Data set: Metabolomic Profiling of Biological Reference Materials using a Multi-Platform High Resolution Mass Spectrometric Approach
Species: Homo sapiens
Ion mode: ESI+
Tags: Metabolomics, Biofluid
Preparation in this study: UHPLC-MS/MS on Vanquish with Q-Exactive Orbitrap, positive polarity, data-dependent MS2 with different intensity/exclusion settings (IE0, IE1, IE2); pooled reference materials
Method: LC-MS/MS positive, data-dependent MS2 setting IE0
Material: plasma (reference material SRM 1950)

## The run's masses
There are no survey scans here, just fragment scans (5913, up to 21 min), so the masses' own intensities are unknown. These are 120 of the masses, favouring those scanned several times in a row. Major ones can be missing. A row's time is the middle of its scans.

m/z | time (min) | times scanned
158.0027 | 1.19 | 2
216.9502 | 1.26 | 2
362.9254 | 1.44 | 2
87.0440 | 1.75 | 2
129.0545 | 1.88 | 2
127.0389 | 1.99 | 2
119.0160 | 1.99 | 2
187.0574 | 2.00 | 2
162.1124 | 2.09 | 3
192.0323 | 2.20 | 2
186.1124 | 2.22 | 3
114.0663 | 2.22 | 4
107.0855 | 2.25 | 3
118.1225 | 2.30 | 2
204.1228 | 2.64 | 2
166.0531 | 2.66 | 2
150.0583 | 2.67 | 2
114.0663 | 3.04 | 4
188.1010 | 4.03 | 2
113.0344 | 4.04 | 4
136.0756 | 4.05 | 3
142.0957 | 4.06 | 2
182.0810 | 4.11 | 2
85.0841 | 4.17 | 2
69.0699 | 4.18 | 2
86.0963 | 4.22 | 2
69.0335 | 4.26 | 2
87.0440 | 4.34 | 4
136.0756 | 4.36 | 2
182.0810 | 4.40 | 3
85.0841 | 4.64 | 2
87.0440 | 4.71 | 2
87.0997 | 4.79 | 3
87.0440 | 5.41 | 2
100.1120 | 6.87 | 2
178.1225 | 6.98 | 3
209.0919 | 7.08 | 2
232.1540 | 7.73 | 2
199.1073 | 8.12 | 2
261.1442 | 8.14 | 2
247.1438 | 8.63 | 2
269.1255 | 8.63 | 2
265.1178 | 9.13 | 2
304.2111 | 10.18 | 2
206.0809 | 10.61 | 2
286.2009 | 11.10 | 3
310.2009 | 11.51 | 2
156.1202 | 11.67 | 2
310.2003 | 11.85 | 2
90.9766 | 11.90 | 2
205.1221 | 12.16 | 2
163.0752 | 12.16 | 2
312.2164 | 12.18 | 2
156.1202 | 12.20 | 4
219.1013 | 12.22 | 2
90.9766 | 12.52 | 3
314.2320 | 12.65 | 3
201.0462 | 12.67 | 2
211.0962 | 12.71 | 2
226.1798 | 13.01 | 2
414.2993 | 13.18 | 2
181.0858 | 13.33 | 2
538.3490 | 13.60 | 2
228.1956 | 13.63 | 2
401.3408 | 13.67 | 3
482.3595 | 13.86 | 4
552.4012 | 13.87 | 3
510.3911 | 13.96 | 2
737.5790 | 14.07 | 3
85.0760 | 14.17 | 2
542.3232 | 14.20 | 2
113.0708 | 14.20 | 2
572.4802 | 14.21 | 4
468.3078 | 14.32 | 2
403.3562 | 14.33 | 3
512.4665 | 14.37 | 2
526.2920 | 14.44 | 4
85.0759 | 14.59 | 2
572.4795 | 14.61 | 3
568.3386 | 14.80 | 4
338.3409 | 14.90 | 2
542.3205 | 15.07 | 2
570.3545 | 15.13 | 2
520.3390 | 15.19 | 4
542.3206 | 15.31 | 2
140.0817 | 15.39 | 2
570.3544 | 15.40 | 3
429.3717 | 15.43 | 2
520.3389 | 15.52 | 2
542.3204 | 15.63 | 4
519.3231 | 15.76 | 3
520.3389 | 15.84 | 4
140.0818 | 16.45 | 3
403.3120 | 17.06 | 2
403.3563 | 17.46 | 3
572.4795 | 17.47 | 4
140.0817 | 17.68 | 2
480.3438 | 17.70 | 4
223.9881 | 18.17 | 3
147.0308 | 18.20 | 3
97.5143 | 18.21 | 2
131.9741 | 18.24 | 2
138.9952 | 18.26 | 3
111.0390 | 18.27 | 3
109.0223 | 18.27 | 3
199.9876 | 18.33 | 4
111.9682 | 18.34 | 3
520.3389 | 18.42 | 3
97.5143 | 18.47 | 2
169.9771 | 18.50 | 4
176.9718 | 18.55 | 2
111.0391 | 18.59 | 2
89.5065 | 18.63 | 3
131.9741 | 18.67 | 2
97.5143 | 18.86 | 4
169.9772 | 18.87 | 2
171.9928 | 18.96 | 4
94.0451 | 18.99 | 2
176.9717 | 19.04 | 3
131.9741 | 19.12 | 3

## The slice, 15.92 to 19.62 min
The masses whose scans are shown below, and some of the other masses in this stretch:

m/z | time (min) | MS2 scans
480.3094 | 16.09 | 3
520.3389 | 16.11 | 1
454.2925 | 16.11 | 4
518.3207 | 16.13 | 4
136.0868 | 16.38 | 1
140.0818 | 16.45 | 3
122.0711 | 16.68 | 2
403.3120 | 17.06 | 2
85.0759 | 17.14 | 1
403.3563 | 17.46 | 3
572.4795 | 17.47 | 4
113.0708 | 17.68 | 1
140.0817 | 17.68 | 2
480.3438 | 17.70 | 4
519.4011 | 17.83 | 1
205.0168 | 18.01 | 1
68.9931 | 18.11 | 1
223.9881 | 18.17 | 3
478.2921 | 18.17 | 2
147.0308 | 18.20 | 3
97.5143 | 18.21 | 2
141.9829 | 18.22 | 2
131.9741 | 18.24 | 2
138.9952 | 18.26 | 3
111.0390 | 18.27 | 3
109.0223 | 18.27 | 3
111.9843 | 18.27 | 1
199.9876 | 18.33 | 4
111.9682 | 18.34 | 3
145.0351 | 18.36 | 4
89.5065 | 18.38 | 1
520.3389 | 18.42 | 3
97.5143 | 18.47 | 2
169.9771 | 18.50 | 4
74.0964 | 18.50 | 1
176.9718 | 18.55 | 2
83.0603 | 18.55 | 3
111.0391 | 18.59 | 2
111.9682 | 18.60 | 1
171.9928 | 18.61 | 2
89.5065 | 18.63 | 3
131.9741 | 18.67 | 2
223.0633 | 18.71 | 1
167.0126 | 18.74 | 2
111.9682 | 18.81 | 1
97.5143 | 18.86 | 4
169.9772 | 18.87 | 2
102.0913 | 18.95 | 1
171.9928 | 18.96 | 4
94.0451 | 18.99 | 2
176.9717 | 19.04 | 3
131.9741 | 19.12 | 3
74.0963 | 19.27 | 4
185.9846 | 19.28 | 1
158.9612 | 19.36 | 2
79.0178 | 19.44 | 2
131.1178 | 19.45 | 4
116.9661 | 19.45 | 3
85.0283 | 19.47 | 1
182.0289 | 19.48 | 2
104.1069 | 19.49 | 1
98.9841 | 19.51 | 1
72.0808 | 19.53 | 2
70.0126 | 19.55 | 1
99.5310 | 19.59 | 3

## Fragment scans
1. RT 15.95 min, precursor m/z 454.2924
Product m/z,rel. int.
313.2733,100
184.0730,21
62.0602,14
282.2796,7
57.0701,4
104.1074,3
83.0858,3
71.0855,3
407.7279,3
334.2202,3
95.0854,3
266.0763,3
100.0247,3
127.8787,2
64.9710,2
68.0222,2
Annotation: Ion formula C21H45NO7P+; adduct and structure open. Class: Glycerophospholipids.
Fragment ions:
62.0602: C2H8NO+
184.0730: C5H15NO4P+
282.2796: C18H36NO+
313.2733: C19H37O3+

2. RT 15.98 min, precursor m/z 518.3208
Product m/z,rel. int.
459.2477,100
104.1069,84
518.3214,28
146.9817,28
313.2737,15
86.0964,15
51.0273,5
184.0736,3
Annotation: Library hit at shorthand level: LPC 16:0 | C24H50NO7P | [M+Na]+. Class: lysophosphatidylcholine.
Fragment ions:
86.0964: C5H12N+
104.1069: C5H14NO+
146.9817: C2H5NaO4P+
313.2737: C19H37O3+
459.2477: C21H41NaO7P+
518.3214: C24H50NNaO7P+ precursor

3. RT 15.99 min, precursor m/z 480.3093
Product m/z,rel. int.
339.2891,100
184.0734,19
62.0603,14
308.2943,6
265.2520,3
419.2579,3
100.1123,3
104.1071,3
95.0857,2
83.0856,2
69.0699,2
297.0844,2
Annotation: Ion formula C23H47NO7P+; adduct and structure open. Class: Glycerophospholipids.
Fragment ions:
62.0603: C2H8NO+
184.0734: C5H15NO4P+
308.2943: C20H38NO+
339.2891: C21H39O3+

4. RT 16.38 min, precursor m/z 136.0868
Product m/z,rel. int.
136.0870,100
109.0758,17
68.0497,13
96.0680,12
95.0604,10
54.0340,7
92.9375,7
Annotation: Ion formula C7H10N3+; adduct and structure open.
Fragment ions:
54.0340: C3H4N+
68.0497: C4H6N+
95.0604: C5H7N2+
109.0758: C6H9N2+
136.0870: C7H10N3+ precursor

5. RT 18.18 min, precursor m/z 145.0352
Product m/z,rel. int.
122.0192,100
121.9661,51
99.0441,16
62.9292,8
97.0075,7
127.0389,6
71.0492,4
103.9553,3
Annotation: Low-mass fragments fit 99.0441 C5H7O2+.

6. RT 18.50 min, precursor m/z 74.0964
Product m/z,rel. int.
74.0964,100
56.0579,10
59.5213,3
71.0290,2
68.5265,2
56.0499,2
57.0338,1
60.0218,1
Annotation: Tentative composition C4H12N+.

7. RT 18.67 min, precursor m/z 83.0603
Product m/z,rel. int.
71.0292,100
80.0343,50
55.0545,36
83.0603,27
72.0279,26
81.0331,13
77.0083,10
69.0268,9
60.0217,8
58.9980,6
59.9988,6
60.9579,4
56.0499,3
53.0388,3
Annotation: Likely formula C4H6N2 ([M+H]+, ion C4H7N2+). Much of the strong signal is not assigned to this ion.

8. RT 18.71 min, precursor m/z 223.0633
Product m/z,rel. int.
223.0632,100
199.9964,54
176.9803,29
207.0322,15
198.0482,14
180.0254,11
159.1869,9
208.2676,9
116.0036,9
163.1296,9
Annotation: Likely siloxane background ion. This scan alone may not settle the call.

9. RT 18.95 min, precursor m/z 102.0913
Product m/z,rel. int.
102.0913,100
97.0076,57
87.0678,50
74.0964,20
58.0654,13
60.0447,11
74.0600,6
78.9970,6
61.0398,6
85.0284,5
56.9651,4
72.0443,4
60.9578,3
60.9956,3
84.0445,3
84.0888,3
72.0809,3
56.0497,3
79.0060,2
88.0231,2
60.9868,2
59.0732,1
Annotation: Ion formula C5H12NO+; adduct and structure open.
Fragment ions:
56.0497: C3H6N+
58.0654: C3H8N+
60.0447: C2H6NO+
72.0443: C3H6NO+
72.0809: C4H10N+
74.0600: C3H8NO+
74.0964: C4H12N+
102.0913: C5H12NO+ precursor

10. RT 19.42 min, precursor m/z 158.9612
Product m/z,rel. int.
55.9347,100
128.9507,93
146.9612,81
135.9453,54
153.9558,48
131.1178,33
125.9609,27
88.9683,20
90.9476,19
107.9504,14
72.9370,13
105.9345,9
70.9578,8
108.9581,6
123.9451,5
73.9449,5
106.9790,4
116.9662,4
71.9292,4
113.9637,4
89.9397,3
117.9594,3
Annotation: Likely inorganic or metal-containing ion.

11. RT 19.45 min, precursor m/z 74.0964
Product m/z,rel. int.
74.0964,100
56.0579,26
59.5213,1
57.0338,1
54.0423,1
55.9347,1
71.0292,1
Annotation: Ion formula C4H12N+; adduct and structure open.

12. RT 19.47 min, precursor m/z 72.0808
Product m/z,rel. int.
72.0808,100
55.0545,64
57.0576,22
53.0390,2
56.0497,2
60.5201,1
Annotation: Likely formula C4H9N ([M+H]+, ion C4H10N+).
Fragment ions:
55.0545: C4H7+
72.0808: C4H10N+ precursor
Ranked candidates:
Pyrrolidine, C1CCNC1 as [M+H]+ (12%)
1-amino-2-methylpropan-2-ol, CC(C)(O)CN as [M+H-H2O]+ (5%)
none of these (83%)

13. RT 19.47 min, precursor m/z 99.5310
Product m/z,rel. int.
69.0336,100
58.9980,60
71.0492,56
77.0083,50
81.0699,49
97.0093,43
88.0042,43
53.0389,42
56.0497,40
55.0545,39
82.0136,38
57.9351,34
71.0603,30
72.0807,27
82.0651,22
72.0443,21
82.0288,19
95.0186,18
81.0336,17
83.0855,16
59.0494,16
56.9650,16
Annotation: Unknown.

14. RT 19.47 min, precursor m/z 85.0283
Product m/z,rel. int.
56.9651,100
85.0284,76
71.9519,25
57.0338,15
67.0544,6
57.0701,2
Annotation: Likely formula C4H4O2 ([M+H]+, ion C4H5O2+).

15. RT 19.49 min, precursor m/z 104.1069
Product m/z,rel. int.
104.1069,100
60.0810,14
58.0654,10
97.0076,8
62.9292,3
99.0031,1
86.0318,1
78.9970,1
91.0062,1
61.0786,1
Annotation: Tentatively Choline, C[N+](C)(C)CCO or a related isomer (C5H14NO, [M]+). Class: Organonitrogen compounds.
Fragment ions:
58.0654: C3H8N+
60.0810: C3H10N+
104.1069: C5H14NO+ precursor
Ranked candidates for C5H14NO [M]+:
Choline, C[N+](C)(C)CCO (46%)
none of these (54%)

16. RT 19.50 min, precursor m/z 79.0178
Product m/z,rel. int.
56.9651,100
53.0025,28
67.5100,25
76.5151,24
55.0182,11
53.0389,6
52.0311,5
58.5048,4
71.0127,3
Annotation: Ion formula C5H3O+; adduct and structure open. May be an in-source fragment. Much of the strong signal is not assigned to this ion.

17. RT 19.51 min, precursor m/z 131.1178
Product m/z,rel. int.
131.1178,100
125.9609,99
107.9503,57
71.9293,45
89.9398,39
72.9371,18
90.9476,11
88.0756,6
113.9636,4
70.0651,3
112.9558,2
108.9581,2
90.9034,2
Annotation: Ion formula C6H15N2O+; adduct and structure open. Much of the strong signal is not assigned to this ion.

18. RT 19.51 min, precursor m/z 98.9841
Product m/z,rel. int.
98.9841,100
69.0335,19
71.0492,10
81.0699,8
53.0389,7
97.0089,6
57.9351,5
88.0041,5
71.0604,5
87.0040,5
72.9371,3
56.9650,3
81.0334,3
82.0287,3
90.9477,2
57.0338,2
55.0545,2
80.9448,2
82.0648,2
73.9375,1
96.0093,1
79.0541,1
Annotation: Unknown.

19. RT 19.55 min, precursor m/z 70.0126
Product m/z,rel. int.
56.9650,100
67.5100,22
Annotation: Likely inorganic or metal-containing ion. This scan alone may not settle the call.

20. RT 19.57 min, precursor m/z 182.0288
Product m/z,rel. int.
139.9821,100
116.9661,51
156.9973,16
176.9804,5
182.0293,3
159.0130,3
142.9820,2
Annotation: Likely inorganic or metal-containing ion.

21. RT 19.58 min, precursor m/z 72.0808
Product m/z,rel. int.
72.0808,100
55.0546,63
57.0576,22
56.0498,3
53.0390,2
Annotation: Likely formula C4H9N ([M+H]+, ion C4H10N+).
Fragment ions:
55.0546: C4H7+
56.0498: C3H6N+
72.0808: C4H10N+ precursor
Ranked candidates:
Pyrrolidine, C1CCNC1 as [M+H]+ (25%)
1-amino-2-methylpropan-2-ol, CC(C)(O)CN as [M+H-H2O]+ (5%)
none of these (70%)

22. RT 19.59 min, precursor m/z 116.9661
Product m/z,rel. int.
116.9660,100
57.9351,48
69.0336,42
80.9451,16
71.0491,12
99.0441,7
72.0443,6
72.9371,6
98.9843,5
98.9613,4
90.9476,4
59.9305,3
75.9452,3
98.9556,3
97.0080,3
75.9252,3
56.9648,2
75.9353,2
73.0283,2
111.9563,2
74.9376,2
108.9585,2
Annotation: Likely inorganic or metal-containing ion.

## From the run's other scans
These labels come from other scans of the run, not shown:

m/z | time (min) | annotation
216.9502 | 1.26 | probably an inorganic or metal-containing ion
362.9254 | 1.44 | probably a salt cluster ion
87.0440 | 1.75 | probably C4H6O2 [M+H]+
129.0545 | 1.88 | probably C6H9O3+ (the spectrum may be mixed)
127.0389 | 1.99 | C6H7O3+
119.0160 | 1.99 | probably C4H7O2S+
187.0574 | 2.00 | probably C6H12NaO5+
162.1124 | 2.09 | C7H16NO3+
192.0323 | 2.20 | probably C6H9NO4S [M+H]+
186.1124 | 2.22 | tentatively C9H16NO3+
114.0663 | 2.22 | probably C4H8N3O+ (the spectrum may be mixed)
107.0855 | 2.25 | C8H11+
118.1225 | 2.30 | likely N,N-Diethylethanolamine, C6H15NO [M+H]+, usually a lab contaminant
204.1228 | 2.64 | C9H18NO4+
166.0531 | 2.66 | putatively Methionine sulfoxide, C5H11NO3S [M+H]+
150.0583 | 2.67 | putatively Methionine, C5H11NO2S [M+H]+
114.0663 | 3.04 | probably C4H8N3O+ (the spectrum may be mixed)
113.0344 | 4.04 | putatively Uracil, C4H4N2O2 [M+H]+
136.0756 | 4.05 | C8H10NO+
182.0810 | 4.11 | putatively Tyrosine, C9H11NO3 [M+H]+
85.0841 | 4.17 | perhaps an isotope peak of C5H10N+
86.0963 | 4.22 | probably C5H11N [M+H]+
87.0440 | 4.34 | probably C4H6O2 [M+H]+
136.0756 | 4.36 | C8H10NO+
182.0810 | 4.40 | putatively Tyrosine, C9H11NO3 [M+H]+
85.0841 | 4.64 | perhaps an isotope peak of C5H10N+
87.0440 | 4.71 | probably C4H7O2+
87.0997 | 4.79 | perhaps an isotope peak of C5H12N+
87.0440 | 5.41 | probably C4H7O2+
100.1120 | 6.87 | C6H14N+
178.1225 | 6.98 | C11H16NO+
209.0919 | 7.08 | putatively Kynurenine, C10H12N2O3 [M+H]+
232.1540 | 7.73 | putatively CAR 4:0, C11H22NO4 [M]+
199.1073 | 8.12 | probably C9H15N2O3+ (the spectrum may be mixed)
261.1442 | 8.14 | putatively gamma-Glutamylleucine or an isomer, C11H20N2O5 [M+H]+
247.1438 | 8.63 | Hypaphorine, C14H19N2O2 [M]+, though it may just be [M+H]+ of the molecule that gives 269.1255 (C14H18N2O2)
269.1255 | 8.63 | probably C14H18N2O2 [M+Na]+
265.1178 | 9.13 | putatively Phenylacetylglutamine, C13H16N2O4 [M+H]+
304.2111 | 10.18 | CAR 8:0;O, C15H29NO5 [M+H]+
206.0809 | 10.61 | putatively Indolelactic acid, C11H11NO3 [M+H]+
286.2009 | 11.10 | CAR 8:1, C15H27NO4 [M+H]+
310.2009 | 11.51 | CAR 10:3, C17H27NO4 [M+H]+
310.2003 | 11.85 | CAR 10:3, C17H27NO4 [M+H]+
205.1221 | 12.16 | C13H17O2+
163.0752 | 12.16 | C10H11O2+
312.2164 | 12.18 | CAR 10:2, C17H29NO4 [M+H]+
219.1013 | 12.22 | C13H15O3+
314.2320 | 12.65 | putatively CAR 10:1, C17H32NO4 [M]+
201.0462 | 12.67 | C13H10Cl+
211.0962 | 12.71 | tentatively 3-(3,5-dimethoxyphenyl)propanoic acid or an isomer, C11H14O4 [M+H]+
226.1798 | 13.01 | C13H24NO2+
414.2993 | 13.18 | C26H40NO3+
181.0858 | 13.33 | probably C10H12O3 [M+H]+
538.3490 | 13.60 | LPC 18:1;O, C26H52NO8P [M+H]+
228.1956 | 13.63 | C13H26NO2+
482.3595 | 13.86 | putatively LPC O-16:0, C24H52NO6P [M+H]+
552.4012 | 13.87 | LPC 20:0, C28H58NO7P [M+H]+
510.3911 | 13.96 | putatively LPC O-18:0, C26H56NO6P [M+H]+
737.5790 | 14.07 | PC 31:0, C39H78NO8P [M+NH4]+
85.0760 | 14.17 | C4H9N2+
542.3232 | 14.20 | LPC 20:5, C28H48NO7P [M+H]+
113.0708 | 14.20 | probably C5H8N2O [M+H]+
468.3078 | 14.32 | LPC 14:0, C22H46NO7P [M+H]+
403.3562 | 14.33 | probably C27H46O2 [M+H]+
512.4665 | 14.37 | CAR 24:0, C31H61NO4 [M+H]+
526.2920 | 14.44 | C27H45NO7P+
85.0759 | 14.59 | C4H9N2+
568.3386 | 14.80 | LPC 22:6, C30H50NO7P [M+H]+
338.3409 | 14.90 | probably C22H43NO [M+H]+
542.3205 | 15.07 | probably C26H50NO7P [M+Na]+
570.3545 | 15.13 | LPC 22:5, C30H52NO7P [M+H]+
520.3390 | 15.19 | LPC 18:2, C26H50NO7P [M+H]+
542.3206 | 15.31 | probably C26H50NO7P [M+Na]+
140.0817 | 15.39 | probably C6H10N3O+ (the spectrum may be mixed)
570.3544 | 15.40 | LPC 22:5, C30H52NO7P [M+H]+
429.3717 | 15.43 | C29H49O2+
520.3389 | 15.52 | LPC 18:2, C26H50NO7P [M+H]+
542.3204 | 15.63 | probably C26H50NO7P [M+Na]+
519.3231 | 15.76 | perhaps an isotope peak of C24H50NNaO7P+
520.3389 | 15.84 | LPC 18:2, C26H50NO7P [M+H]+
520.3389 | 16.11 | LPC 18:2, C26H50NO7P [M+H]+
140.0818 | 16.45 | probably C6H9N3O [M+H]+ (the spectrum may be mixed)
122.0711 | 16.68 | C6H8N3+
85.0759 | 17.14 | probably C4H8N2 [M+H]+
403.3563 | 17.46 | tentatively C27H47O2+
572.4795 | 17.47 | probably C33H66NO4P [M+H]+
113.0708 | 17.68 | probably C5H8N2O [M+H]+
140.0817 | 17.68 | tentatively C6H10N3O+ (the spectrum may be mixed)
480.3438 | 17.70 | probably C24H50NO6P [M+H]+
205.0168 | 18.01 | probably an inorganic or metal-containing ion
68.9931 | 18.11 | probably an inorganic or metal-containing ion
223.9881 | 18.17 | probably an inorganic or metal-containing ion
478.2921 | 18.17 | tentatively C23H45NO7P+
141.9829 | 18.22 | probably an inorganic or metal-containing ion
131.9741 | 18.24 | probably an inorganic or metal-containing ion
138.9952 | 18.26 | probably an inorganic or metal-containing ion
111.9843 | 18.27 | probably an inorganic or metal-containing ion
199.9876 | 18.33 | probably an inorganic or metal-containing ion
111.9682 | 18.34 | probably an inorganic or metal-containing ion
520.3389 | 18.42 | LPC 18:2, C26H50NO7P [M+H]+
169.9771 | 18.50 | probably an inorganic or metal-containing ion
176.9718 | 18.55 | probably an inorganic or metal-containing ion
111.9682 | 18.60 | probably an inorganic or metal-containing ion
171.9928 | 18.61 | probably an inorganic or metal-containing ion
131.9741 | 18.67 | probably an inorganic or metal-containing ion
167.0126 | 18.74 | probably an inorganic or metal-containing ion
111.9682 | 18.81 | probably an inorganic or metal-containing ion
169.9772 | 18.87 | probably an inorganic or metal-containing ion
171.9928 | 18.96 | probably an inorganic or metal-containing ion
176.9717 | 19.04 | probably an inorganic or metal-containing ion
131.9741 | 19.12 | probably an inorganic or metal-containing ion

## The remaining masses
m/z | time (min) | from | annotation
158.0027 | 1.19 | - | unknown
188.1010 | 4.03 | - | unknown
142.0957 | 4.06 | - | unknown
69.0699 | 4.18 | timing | probably [M+H-NH3]+ of the molecule that gives 86.0963 (C5H11N)
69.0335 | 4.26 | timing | probably [M+H-H2O]+ of the molecule that gives 87.0440 (C4H6O2)
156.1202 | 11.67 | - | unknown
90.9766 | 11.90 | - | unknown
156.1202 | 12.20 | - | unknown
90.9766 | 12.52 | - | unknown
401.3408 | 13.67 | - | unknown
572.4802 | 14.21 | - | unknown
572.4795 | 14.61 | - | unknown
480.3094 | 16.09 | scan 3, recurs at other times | C23H47NO7P+ (perhaps background, or a peak's tail)
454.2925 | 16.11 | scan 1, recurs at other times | C21H45NO7P+ (perhaps background, or a peak's tail)
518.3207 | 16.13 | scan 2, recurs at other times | putatively LPC 16:0, C24H50NO7P [M+Na]+ (perhaps background, or a peak's tail)
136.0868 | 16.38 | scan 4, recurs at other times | C7H10N3+ (perhaps background, or a peak's tail)
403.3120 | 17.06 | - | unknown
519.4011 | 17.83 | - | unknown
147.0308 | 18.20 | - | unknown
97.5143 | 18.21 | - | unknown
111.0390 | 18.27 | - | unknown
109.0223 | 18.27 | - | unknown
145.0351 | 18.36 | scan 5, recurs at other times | unknown (perhaps background, or a peak's tail)
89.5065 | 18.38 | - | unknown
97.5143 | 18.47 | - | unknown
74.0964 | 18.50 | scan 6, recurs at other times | tentatively C4H12N+ (perhaps background, or a peak's tail)
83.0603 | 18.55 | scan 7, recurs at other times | probably C4H6N2 [M+H]+ (the spectrum may be mixed) (perhaps background, or a peak's tail)
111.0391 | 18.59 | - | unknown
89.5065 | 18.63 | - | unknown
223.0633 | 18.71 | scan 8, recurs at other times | probably a siloxane background ion (perhaps background, or a peak's tail)
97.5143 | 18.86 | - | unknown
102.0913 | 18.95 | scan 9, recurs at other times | C5H12NO+ (perhaps background, or a peak's tail)
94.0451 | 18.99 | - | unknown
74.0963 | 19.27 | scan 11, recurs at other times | probably C4H12N+ (perhaps background, or a peak's tail)
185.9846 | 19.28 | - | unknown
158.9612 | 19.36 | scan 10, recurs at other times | probably an inorganic or metal-containing ion (perhaps background, or a peak's tail)
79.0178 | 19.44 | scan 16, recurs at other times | probably C5H3O+ (the spectrum may be mixed) (perhaps background, or a peak's tail)
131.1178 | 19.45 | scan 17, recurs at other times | probably C6H15N2O+ (the spectrum may be mixed) (perhaps background, or a peak's tail)
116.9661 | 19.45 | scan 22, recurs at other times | probably an inorganic or metal-containing ion (perhaps background, or a peak's tail)
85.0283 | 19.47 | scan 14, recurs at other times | probably C4H4O2 [M+H]+ (perhaps background, or a peak's tail)
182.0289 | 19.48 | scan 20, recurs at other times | probably an inorganic or metal-containing ion (perhaps background, or a peak's tail)
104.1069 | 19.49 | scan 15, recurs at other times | tentatively Choline or an isomer, C5H14NO [M]+ (perhaps background, or a peak's tail)
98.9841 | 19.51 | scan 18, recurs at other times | unknown (perhaps background, or a peak's tail)
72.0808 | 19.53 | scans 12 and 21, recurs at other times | probably C4H9N [M+H]+ (perhaps background, or a peak's tail)
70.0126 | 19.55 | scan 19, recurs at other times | probably an inorganic or metal-containing ion (perhaps background, or a peak's tail)
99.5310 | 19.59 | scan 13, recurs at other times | unknown (perhaps background, or a peak's tail)

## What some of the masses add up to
- At 4.22 min, 2 masses probably come from one molecule, C5H11N: 86.0963 [M+H]+ and 69.0699 [M+H-NH3]+.
- At 4.34 min, 2 masses probably come from one molecule, C4H6O2: 87.0440 [M+H]+ and 69.0335 [M+H-H2O]+.